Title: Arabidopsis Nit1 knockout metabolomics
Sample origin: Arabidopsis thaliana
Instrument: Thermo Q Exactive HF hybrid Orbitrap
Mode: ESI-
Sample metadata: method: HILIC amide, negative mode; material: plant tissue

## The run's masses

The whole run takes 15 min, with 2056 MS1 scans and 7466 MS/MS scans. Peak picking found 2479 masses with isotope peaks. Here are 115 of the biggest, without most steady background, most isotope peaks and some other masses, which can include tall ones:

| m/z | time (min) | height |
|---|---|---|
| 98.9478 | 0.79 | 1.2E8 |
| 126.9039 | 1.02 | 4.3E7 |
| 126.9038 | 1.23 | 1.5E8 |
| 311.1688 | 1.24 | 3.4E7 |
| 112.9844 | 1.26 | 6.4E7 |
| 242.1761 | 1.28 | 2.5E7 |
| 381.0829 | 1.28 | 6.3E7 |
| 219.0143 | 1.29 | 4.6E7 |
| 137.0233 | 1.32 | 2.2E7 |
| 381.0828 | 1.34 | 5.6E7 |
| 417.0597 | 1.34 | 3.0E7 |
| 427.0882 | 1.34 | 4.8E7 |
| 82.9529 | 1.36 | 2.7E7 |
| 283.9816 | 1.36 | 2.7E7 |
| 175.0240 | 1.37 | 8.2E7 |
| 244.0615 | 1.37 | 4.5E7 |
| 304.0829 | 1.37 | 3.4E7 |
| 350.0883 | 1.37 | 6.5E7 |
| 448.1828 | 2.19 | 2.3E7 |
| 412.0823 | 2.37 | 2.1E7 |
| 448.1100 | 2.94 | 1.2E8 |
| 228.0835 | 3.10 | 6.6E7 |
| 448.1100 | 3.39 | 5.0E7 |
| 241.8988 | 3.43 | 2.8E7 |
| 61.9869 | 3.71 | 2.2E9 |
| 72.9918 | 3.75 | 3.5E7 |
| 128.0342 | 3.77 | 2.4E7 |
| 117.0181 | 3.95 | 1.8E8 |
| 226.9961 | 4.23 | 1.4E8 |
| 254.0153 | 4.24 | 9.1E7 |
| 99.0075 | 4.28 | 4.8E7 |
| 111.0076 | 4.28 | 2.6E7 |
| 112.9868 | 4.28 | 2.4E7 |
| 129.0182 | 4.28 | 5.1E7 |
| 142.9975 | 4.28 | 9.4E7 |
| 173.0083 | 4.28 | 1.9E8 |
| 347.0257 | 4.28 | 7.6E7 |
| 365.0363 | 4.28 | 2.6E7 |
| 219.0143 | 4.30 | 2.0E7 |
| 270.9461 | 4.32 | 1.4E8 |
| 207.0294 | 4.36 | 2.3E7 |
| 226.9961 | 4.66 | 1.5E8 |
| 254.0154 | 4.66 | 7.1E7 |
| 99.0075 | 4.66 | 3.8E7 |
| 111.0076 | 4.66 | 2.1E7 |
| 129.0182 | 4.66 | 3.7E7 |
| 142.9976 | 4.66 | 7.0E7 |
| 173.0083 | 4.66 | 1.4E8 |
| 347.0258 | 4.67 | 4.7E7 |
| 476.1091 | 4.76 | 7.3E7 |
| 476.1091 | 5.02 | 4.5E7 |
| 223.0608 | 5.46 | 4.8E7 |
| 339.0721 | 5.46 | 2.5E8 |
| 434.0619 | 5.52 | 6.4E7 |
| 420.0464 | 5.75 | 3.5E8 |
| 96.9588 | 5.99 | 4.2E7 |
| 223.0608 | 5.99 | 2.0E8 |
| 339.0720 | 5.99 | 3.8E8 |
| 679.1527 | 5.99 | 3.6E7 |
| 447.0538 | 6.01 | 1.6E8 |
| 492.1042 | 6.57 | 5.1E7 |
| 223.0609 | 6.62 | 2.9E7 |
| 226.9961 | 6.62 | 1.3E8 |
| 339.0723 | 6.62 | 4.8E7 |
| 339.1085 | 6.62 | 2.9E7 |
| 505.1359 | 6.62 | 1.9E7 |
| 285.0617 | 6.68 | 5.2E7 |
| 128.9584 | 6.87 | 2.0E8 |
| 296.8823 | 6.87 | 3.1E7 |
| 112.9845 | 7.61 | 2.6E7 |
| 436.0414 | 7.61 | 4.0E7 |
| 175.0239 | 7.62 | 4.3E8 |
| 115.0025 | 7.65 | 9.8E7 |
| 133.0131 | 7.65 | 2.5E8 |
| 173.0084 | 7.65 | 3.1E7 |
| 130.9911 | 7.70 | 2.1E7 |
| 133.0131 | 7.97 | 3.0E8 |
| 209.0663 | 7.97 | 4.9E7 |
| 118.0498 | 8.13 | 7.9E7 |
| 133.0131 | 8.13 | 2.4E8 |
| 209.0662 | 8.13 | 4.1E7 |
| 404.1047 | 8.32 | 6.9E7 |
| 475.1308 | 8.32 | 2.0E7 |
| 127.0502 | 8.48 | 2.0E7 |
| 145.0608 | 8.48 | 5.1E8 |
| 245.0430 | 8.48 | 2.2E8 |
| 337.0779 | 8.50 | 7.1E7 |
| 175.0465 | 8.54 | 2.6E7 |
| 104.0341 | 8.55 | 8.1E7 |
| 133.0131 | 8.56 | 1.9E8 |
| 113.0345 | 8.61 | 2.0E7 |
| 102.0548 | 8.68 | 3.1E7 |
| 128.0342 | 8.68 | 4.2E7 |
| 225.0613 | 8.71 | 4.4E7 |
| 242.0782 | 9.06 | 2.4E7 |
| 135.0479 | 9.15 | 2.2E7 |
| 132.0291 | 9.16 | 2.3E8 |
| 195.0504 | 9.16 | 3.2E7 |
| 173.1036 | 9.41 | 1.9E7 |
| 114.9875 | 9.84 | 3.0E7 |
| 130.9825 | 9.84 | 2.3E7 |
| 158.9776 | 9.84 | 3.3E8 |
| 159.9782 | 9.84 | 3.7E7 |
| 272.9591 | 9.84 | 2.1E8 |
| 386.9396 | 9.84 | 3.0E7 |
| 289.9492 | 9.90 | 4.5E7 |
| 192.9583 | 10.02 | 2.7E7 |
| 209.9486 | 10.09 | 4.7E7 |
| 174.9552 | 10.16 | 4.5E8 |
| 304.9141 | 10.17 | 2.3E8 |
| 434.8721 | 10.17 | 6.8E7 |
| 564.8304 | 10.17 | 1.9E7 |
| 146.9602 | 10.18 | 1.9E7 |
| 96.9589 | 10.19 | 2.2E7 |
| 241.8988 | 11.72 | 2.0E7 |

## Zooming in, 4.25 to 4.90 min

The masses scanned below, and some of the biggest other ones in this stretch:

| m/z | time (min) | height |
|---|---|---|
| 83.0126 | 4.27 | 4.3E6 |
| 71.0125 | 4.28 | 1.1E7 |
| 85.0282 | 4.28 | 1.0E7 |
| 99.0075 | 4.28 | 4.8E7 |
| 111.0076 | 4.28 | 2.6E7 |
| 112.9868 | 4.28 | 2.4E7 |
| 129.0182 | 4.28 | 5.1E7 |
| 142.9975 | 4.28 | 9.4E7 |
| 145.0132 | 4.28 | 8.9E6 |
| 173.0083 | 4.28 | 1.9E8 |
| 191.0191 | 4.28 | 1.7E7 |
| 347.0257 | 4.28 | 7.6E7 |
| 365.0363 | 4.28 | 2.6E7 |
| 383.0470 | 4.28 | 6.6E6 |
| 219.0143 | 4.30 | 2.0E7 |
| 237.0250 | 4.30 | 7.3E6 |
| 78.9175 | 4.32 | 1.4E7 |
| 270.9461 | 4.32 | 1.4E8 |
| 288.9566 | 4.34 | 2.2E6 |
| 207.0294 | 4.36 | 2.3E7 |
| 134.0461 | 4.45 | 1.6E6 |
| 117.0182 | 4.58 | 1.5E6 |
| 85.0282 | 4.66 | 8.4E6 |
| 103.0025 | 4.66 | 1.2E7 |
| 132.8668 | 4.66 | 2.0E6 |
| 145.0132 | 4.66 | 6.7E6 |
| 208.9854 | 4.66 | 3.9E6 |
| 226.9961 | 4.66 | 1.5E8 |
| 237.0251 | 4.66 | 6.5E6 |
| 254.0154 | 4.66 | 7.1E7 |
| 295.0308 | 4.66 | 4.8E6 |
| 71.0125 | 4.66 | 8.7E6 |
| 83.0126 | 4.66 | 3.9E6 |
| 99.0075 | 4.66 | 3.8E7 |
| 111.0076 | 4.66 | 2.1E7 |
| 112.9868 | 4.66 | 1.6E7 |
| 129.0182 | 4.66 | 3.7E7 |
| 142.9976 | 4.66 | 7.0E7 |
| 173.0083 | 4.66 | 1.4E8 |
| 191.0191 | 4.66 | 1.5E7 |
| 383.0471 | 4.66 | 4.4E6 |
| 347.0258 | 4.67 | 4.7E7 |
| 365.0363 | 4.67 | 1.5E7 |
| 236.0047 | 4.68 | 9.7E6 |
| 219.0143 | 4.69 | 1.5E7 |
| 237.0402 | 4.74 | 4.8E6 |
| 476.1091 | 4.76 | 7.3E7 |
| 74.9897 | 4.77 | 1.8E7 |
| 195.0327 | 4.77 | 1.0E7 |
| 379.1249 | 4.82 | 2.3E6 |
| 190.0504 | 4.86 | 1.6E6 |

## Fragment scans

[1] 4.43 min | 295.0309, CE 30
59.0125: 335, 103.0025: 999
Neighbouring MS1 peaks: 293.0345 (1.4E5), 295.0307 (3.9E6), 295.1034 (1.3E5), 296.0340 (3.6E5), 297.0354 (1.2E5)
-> Best ion formula, uncertain: C9H11O11-. This scan alone may not settle the call. Confidence 0.88.
Possible structures for C9H12O11 [M-H]- (probability): O=C1OC(O)(CO)C(=O)OC(O)(CO)C(=O)OC1CO: 0.10; O=COC1OC(OC(C(=O)O)C(=O)O)C(O)C(O)C1O: 0.05; not listed: 0.85
Assigned peaks: 59.0125: C2H3O2-; 103.0025: C3H3O4-

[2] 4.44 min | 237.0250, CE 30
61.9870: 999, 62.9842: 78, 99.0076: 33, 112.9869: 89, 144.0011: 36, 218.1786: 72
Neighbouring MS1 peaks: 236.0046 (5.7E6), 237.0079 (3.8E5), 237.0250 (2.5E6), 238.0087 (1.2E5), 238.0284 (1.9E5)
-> Reads as inorganic or metal-containing ion. Confidence 0.80.

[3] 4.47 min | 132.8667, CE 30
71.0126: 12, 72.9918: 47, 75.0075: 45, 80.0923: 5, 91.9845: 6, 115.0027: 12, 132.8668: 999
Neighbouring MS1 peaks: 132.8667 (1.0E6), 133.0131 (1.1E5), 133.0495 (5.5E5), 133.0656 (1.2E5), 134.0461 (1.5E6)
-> Formula: undetermined. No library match.

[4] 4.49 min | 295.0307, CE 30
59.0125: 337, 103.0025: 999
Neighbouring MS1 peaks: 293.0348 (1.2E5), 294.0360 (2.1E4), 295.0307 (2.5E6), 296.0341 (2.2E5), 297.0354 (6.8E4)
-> Best ion formula, uncertain: C9H11O11-. This scan alone may not settle the call. Confidence 0.88.
Possible structures for C9H12O11 [M-H]- (probability): O=C1OC(O)(CO)C(=O)OC(O)(CO)C(=O)OC1CO: 0.10; O=COC1OC(OC(C(=O)O)C(=O)O)C(O)C(O)C1O: 0.05; not listed: 0.85
Assigned peaks: 59.0125: C2H3O2-; 103.0025: C3H3O4-

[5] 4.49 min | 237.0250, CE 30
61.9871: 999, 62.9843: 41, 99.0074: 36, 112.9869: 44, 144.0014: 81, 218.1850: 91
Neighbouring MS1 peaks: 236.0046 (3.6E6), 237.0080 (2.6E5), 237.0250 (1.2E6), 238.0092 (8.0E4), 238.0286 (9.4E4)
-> Reads as inorganic or metal-containing ion. Confidence 0.80.

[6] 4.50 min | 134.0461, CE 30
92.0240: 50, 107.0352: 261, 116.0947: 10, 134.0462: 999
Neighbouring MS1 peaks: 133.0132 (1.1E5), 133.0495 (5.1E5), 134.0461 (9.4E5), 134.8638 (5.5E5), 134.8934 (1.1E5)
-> Likely formula C5H5N5 ([M-H]-, ion C5H4N5-). This scan alone may not settle the call. Confidence 0.91.
Possible structures for C5H5N5 [M-H]- (probability): Adenine, Nc1nc[nH]c2ncnc1-2: 0.29; 1H-Pyrazolo[3,4-d]pyrimidin-4-amine, Nc1ncnc2[nH]ncc12: 0.06; not listed: 0.65
Assigned peaks: 92.0240: C4H2N3- loss of CH2N2; 107.0352: C4H3N4- loss of HCN; 134.0462: precursor

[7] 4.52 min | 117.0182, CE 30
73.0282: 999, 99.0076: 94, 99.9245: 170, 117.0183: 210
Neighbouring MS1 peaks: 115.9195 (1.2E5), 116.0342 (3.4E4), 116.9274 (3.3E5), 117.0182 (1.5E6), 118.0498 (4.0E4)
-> The ion is C4H5O4-. Confidence 1.00.
Assigned peaks: 73.0282: C3H5O2- loss of CO2; 99.0076: C4H3O3- loss of H2O; 117.0183: precursor

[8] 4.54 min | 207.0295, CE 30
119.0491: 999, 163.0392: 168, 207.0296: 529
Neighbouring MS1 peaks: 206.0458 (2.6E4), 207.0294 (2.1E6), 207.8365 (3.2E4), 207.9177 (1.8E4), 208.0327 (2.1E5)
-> Likely formula C10H8O5 ([M-H]-, ion C10H7O5-). Confidence 0.99.
Possible structures for C10H8O5 [M-H]- (probability): 4-(2-carboxyethenyl)-2-hydroxybenzoic acid, O=C(O)C=Cc1ccc(C(=O)O)c(O)c1: 0.08; 5-[(E)-2-carboxyethenyl]-2-hydroxybenzoic acid, O=C(O)C=Cc1ccc(O)c(C(=O)O)c1: 0.05; 2-(4-hydroxy-3-oxo-1H-2-benzofuran-1-yl)acetic acid, O=C(O)CC1OC(=O)c2c(O)cccc21: 0.04; not listed: 0.83
Assigned peaks: 119.0491: C8H7O- loss of C2O4; 163.0392: C9H7O3- loss of CO2; 207.0296: precursor

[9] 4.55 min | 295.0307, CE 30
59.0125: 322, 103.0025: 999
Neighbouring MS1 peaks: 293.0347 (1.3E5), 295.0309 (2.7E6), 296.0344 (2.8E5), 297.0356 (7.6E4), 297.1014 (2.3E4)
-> Best ion formula, uncertain: C9H11O11-. This scan alone may not settle the call. Confidence 0.83.
Possible structures for C9H12O11 [M-H]- (probability): O=COC1OC(OC(C(=O)O)C(=O)O)C(O)C(O)C1O: 0.17; O=C1OC(O)(CO)C(=O)OC(O)(CO)C(=O)OC1CO: 0.07; not listed: 0.76
Assigned peaks: 59.0125: C2H3O2-; 103.0025: C3H3O4-

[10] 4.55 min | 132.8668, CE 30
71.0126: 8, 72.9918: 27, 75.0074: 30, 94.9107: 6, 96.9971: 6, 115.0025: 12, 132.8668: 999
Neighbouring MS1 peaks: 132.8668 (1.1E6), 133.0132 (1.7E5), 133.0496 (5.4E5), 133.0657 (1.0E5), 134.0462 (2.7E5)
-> Formula: undetermined. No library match.

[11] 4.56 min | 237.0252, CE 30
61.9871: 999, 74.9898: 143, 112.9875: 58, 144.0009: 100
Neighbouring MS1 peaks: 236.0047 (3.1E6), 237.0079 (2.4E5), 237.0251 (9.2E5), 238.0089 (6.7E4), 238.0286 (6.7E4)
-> Reads as inorganic or metal-containing ion. This scan alone may not settle the call. Confidence 0.78.

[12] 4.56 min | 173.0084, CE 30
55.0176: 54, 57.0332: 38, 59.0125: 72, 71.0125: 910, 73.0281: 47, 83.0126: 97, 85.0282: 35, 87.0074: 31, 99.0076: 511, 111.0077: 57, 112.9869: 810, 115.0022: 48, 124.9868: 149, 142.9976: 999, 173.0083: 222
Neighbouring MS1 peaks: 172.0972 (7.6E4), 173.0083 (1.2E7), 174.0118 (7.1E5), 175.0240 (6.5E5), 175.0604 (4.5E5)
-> [M-H]-, C6H6O6, O=C1C(=O)OC(C(O)CO)C1=O, Dehydroascorbic acid [level 2].
Assigned peaks: 55.0176: C3H3O-; 57.0332: C3H5O-; 59.0125: C2H3O2- acetate or sugar cross-ring ion; 71.0125: C3H3O2-; 73.0281: C3H5O2- loss of C3O4; 83.0126: C4H3O2- loss of C2H2O4; 85.0282: C4H5O2- loss of C2O4; 87.0074: C3H3O3- loss of C3H2O3; 99.0076: C4H3O3- loss of C2H2O3; 111.0077: C5H3O3- loss of CH2O3; 112.9869: C4HO4- loss of C2H4O2; 115.0022: C4H3O4- loss of C2H2O2; 142.9976: C5H3O5- loss of CH2O; 173.0083: precursor

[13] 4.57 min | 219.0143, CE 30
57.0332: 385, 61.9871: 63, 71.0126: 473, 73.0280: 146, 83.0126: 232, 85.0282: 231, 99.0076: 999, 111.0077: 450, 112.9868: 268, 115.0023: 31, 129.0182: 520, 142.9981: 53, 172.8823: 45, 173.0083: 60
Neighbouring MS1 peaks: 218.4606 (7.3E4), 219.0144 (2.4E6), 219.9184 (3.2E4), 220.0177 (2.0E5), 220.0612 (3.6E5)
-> Elutes with scan 12, and together they fit one molecule, C6H6O6, as [M-H]- there and [M+HCOO]- here. The ion is then C7H7O8-.
Assigned peaks: 57.0332: C3H5O-; 71.0126: C3H3O2-; 73.0280: C3H5O2-; 83.0126: C4H3O2-; 85.0282: C4H5O2-; 99.0076: C4H3O3-; 111.0077: C5H3O3-; 112.9868: C4HO4-; 129.0182: C5H5O4- loss of C2H2O4; 142.9981: C5H3O5- loss of C2H4O3; 173.0083: C6H5O6- loss of CH2O2

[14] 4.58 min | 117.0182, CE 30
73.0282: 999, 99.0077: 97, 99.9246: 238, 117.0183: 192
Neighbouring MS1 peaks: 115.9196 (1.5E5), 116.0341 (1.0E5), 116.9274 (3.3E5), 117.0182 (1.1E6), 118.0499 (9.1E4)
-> The ion is C4H5O4-. Confidence 1.00.
Assigned peaks: 73.0282: C3H5O2- loss of CO2; 99.0077: C4H3O3- loss of H2O; 117.0183: precursor

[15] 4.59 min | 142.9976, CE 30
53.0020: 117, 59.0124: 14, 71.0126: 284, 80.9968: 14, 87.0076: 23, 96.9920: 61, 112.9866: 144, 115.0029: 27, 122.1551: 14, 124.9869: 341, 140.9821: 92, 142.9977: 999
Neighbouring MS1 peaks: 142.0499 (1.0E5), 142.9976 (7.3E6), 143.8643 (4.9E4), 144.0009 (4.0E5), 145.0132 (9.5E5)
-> The ion is C5H3O5-. Confidence 1.00.
Assigned peaks: 53.0020: C3HO- loss of C2H2O4; 59.0124: C2H3O2- loss of C3O3; 71.0126: C3H3O2- loss of C2O3; 80.9968: C4HO2- loss of CH2O3; 87.0076: C3H3O3- loss of C2O2; 96.9920: C4HO3- loss of CH2O2; 112.9866: C4HO4- loss of CH2O; 115.0029: C4H3O4- loss of CO; 142.9977: precursor

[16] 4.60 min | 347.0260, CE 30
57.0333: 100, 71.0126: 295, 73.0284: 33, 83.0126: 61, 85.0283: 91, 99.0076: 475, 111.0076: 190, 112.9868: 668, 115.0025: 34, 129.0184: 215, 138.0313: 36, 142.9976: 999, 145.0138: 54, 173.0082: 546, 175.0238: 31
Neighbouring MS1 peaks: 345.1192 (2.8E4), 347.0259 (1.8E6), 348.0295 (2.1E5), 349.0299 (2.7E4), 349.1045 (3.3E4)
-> The ion is C12H11O12-. Confidence 0.99.
Assigned peaks: 57.0333: C3H5O-; 71.0126: C3H3O2-; 83.0126: C4H3O2-; 85.0283: C4H5O2-; 99.0076: C4H3O3-; 111.0076: C5H3O3-; 112.9868: C4HO4-; 129.0184: C5H5O4-; 142.9976: C5H3O5-; 145.0138: C5H5O5-; 173.0082: C6H5O6-

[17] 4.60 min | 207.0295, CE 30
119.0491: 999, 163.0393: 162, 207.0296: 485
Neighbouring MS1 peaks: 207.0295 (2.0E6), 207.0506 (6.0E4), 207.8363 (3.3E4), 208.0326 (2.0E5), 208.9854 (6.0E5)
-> Likely formula C10H8O5 ([M-H]-, ion C10H7O5-). Confidence 0.98.
Possible structures for C10H8O5 [M-H]- (probability): 4-(2-carboxyethenyl)-2-hydroxybenzoic acid, O=C(O)C=Cc1ccc(C(=O)O)c(O)c1: 0.06; 5-[(E)-2-carboxyethenyl]-2-hydroxybenzoic acid, O=C(O)C=Cc1ccc(O)c(C(=O)O)c1: 0.03; 2-(4-hydroxy-3-oxo-1H-2-benzofuran-1-yl)acetic acid, O=C(O)CC1OC(=O)c2c(O)cccc21: 0.03; not listed: 0.88
Assigned peaks: 119.0491: C8H7O- loss of C2O4; 163.0393: C9H7O3- loss of CO2; 207.0296: precursor

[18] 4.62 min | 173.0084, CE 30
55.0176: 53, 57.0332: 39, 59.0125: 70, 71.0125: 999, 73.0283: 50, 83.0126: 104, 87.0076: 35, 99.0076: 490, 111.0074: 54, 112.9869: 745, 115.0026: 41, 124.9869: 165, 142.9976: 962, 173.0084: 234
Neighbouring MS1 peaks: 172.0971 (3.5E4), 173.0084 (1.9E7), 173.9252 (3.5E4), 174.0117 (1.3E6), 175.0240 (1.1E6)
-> [M-H]- of Dehydroascorbic acid (C6H6O6); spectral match. O=C1OC(C(O)CO)C(=O)C1=O.
Assigned peaks: 55.0176: C3H3O-; 57.0332: C3H5O-; 59.0125: C2H3O2- acetate or sugar cross-ring ion; 71.0125: C3H3O2-; 73.0283: C3H5O2- loss of C3O4; 83.0126: C4H3O2- loss of C2H2O4; 87.0076: C3H3O3- loss of C3H2O3; 99.0076: C4H3O3- loss of C2H2O3; 111.0074: C5H3O3- loss of CH2O3; 112.9869: C4HO4- loss of C2H4O2; 115.0026: C4H3O4- loss of C2H2O2; 142.9976: C5H3O5- loss of CH2O; 173.0084: precursor

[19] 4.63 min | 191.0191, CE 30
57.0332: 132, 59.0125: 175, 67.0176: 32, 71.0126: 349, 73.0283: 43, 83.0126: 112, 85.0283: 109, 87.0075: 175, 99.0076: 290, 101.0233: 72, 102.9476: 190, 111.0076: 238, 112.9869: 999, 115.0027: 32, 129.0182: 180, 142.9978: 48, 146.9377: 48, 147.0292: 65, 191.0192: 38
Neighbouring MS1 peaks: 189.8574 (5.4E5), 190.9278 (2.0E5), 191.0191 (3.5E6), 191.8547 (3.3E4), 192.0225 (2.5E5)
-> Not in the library, but it fragments like Dehydroascorbic acid (O=C1OC(C(O)CO)C(=O)C1=O) offset by +18.0106 = +H2O. That gives C6H7O7-. The link is tentative.
Assigned peaks: 57.0332: C3H5O-; 59.0125: C2H3O2-; 67.0176: C4H3O-; 71.0126: C3H3O2-; 73.0283: C3H5O2-; 83.0126: C4H3O2-; 85.0283: C4H5O2-; 87.0075: C3H3O3-; 99.0076: C4H3O3- loss of C2H4O4; 101.0233: C4H5O3- loss of C2H2O4; 111.0076: C5H3O3- loss of CH4O4; 112.9869: C4HO4- loss of C2H6O3; 115.0027: C4H3O4- loss of C2H4O3; 129.0182: C5H5O4- loss of CH2O3; 142.9978: C5H3O5- loss of CH4O2; 147.0292: C5H7O5- loss of CO2; 191.0192: precursor

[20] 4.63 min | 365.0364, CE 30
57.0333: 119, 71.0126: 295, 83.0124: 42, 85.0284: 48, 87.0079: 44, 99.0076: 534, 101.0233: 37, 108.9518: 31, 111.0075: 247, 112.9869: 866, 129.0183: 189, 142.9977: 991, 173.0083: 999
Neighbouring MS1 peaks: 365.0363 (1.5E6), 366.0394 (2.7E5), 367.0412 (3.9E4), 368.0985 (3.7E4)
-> The ion is C12H13O13-. Another ion of the same compound would help confirm this. Confidence 0.97.
Assigned peaks: 57.0333: C3H5O-; 71.0126: C3H3O2-; 83.0124: C4H3O2-; 85.0284: C4H5O2-; 87.0079: C3H3O3-; 99.0076: C4H3O3-; 111.0075: C5H3O3-; 112.9869: C4HO4-; 129.0183: C5H5O4-; 142.9977: C5H3O5-; 173.0083: C6H5O6-

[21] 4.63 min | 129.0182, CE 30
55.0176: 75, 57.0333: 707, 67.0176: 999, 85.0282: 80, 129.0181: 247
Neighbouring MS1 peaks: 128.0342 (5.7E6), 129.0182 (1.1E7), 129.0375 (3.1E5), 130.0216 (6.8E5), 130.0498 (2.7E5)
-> Elutes with scan 16, whose fragments include this mass, so it may be a piece formed before the scan. Going by this scan only: The ion is C5H5O4-. Confidence 1.00.
Assigned peaks: 55.0176: C3H3O- loss of C2H2O3; 57.0333: C3H5O- loss of C2O3; 67.0176: C4H3O- loss of CH2O3; 85.0282: C4H5O2- loss of CO2; 129.0181: precursor

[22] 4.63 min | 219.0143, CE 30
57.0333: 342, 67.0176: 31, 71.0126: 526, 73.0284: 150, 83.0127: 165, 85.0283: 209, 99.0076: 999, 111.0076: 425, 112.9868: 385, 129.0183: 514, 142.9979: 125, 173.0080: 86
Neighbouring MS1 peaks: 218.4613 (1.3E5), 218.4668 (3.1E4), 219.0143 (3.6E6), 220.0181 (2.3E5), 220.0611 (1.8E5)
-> Appears at about the same time as scan 18, and the two masses fit one molecule, C6H6O6, as [M-H]- there and [M+HCOO]- here. So this ion is probably C7H7O8-.
Assigned peaks: 57.0333: C3H5O-; 71.0126: C3H3O2-; 73.0284: C3H5O2-; 83.0127: C4H3O2-; 85.0283: C4H5O2-; 99.0076: C4H3O3-; 111.0076: C5H3O3-; 112.9868: C4HO4-; 129.0183: C5H5O4- loss of C2H2O4; 142.9979: C5H3O5- loss of C2H4O3; 173.0080: C6H5O6- loss of CH2O2

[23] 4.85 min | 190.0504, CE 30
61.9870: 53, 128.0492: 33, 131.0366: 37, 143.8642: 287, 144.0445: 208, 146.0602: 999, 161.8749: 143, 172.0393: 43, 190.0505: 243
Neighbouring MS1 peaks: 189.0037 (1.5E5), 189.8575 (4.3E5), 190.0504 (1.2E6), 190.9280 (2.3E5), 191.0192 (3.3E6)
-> The ion is C10H8NO3-. Confidence 1.00.
Assigned peaks: 144.0445: C9H6NO- loss of CH2O2; 146.0602: C9H8NO- loss of CO2; 172.0393: C10H6NO2- loss of H2O; 190.0505: precursor

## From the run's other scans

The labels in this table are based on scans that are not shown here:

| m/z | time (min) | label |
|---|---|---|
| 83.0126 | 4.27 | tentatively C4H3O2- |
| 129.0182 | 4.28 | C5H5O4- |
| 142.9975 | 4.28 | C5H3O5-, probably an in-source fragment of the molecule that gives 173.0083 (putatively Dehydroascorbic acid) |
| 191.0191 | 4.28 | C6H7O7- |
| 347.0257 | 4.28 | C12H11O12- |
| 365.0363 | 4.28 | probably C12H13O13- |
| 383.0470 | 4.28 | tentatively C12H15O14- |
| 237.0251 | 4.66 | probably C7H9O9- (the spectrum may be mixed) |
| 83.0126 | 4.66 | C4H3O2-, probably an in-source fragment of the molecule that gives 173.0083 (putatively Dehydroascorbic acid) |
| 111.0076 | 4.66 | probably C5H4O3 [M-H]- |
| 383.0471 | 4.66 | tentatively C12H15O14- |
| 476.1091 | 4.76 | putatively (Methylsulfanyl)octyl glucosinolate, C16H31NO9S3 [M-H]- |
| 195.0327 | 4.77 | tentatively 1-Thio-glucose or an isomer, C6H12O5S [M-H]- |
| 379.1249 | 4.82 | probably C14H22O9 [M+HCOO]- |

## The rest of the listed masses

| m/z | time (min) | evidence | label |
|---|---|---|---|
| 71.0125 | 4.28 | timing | probably an in-source fragment of the molecule that gives 173.0083 (putatively Dehydroascorbic acid) |
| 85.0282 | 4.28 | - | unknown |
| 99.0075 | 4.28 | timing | probably an in-source fragment of the molecule that gives 173.0083 (putatively Dehydroascorbic acid) |
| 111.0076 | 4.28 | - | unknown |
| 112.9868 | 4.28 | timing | probably an in-source fragment of the molecule that gives 173.0083 (putatively Dehydroascorbic acid) |
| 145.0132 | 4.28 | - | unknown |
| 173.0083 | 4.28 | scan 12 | putatively Dehydroascorbic acid, C6H6O6 [M-H]- |
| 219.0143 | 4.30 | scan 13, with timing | probably [M+HCOO]- of the molecule that gives 173.0083 (putatively Dehydroascorbic acid) |
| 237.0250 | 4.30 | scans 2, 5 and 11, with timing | probably [M+HCOO]- of the molecule that gives 191.0191 (C6H8O7) |
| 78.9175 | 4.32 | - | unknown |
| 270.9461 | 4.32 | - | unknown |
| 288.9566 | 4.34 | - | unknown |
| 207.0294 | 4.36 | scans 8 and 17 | probably C10H8O5 [M-H]- |
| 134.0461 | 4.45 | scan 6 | probably C5H5N5 [M-H]- |
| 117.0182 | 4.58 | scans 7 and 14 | C4H5O4- |
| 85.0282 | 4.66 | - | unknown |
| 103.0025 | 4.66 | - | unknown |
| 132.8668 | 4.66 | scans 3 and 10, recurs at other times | unknown (perhaps background, or a peak's tail) |
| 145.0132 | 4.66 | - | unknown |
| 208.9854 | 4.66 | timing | probably [M+Cl]- of the molecule that gives 173.0083 (putatively Dehydroascorbic acid) |
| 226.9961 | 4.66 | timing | probably [M+Cl]- of the molecule that gives 237.0251 (C6H8O7) |
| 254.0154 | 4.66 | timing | probably [M+NO3]- of the molecule that gives 237.0251 (C6H8O7) |
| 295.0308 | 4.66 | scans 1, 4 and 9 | tentatively C9H11O11- |
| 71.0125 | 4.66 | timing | probably an in-source fragment of the molecule that gives 173.0083 (putatively Dehydroascorbic acid) |
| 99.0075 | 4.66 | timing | probably an in-source fragment of the molecule that gives 173.0083 (putatively Dehydroascorbic acid) |
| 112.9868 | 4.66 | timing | probably an in-source fragment of the molecule that gives 173.0083 (putatively Dehydroascorbic acid) |
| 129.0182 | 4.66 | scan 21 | C5H5O4- |
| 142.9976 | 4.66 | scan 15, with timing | C5H3O5-, probably an in-source fragment of the molecule that gives 173.0083 (putatively Dehydroascorbic acid) |
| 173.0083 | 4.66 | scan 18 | putatively Dehydroascorbic acid, C6H6O6 [M-H]- |
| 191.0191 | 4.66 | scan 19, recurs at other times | C6H7O7- (perhaps background, or a peak's tail) |
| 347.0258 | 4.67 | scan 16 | C12H11O12- |
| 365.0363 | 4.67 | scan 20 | probably C12H13O13- |
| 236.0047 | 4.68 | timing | probably [M+NO3]- of the molecule that gives 173.0083 (putatively Dehydroascorbic acid) |
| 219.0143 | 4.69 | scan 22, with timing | probably [M+HCOO]- of the molecule that gives 173.0083 (putatively Dehydroascorbic acid) |
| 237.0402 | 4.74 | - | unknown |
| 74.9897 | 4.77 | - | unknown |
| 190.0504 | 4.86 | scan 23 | C10H8NO3- |

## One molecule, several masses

- At 4.28 min, 6 masses probably come from one molecule, putatively Dehydroascorbic acid (C6H6O6): 173.0083 [M-H]-, 219.0143 [M+HCOO]-, 71.0125 fragment, 99.0075 fragment, 112.9868 fragment and 142.9975 fragment.
- At 4.28 min, 2 masses probably come from one molecule, C6H8O7: 191.0191 [M-H]- and 237.0250 [M+HCOO]-.
- At 4.66 min, 3 masses probably come from one molecule, C6H8O7: 237.0251 [M+HCOO]-, 226.9961 [M+Cl]- and 254.0154 [M+NO3]-.
- At 4.66 min, 9 masses probably come from one molecule, putatively Dehydroascorbic acid (C6H6O6): 173.0083 [M-H]-, 219.0143 [M+HCOO]-, 208.9854 [M+Cl]-, 236.0047 [M+NO3]-, 71.0125 fragment, 83.0126 fragment, 99.0075 fragment, 112.9868 fragment and 142.9976 fragment.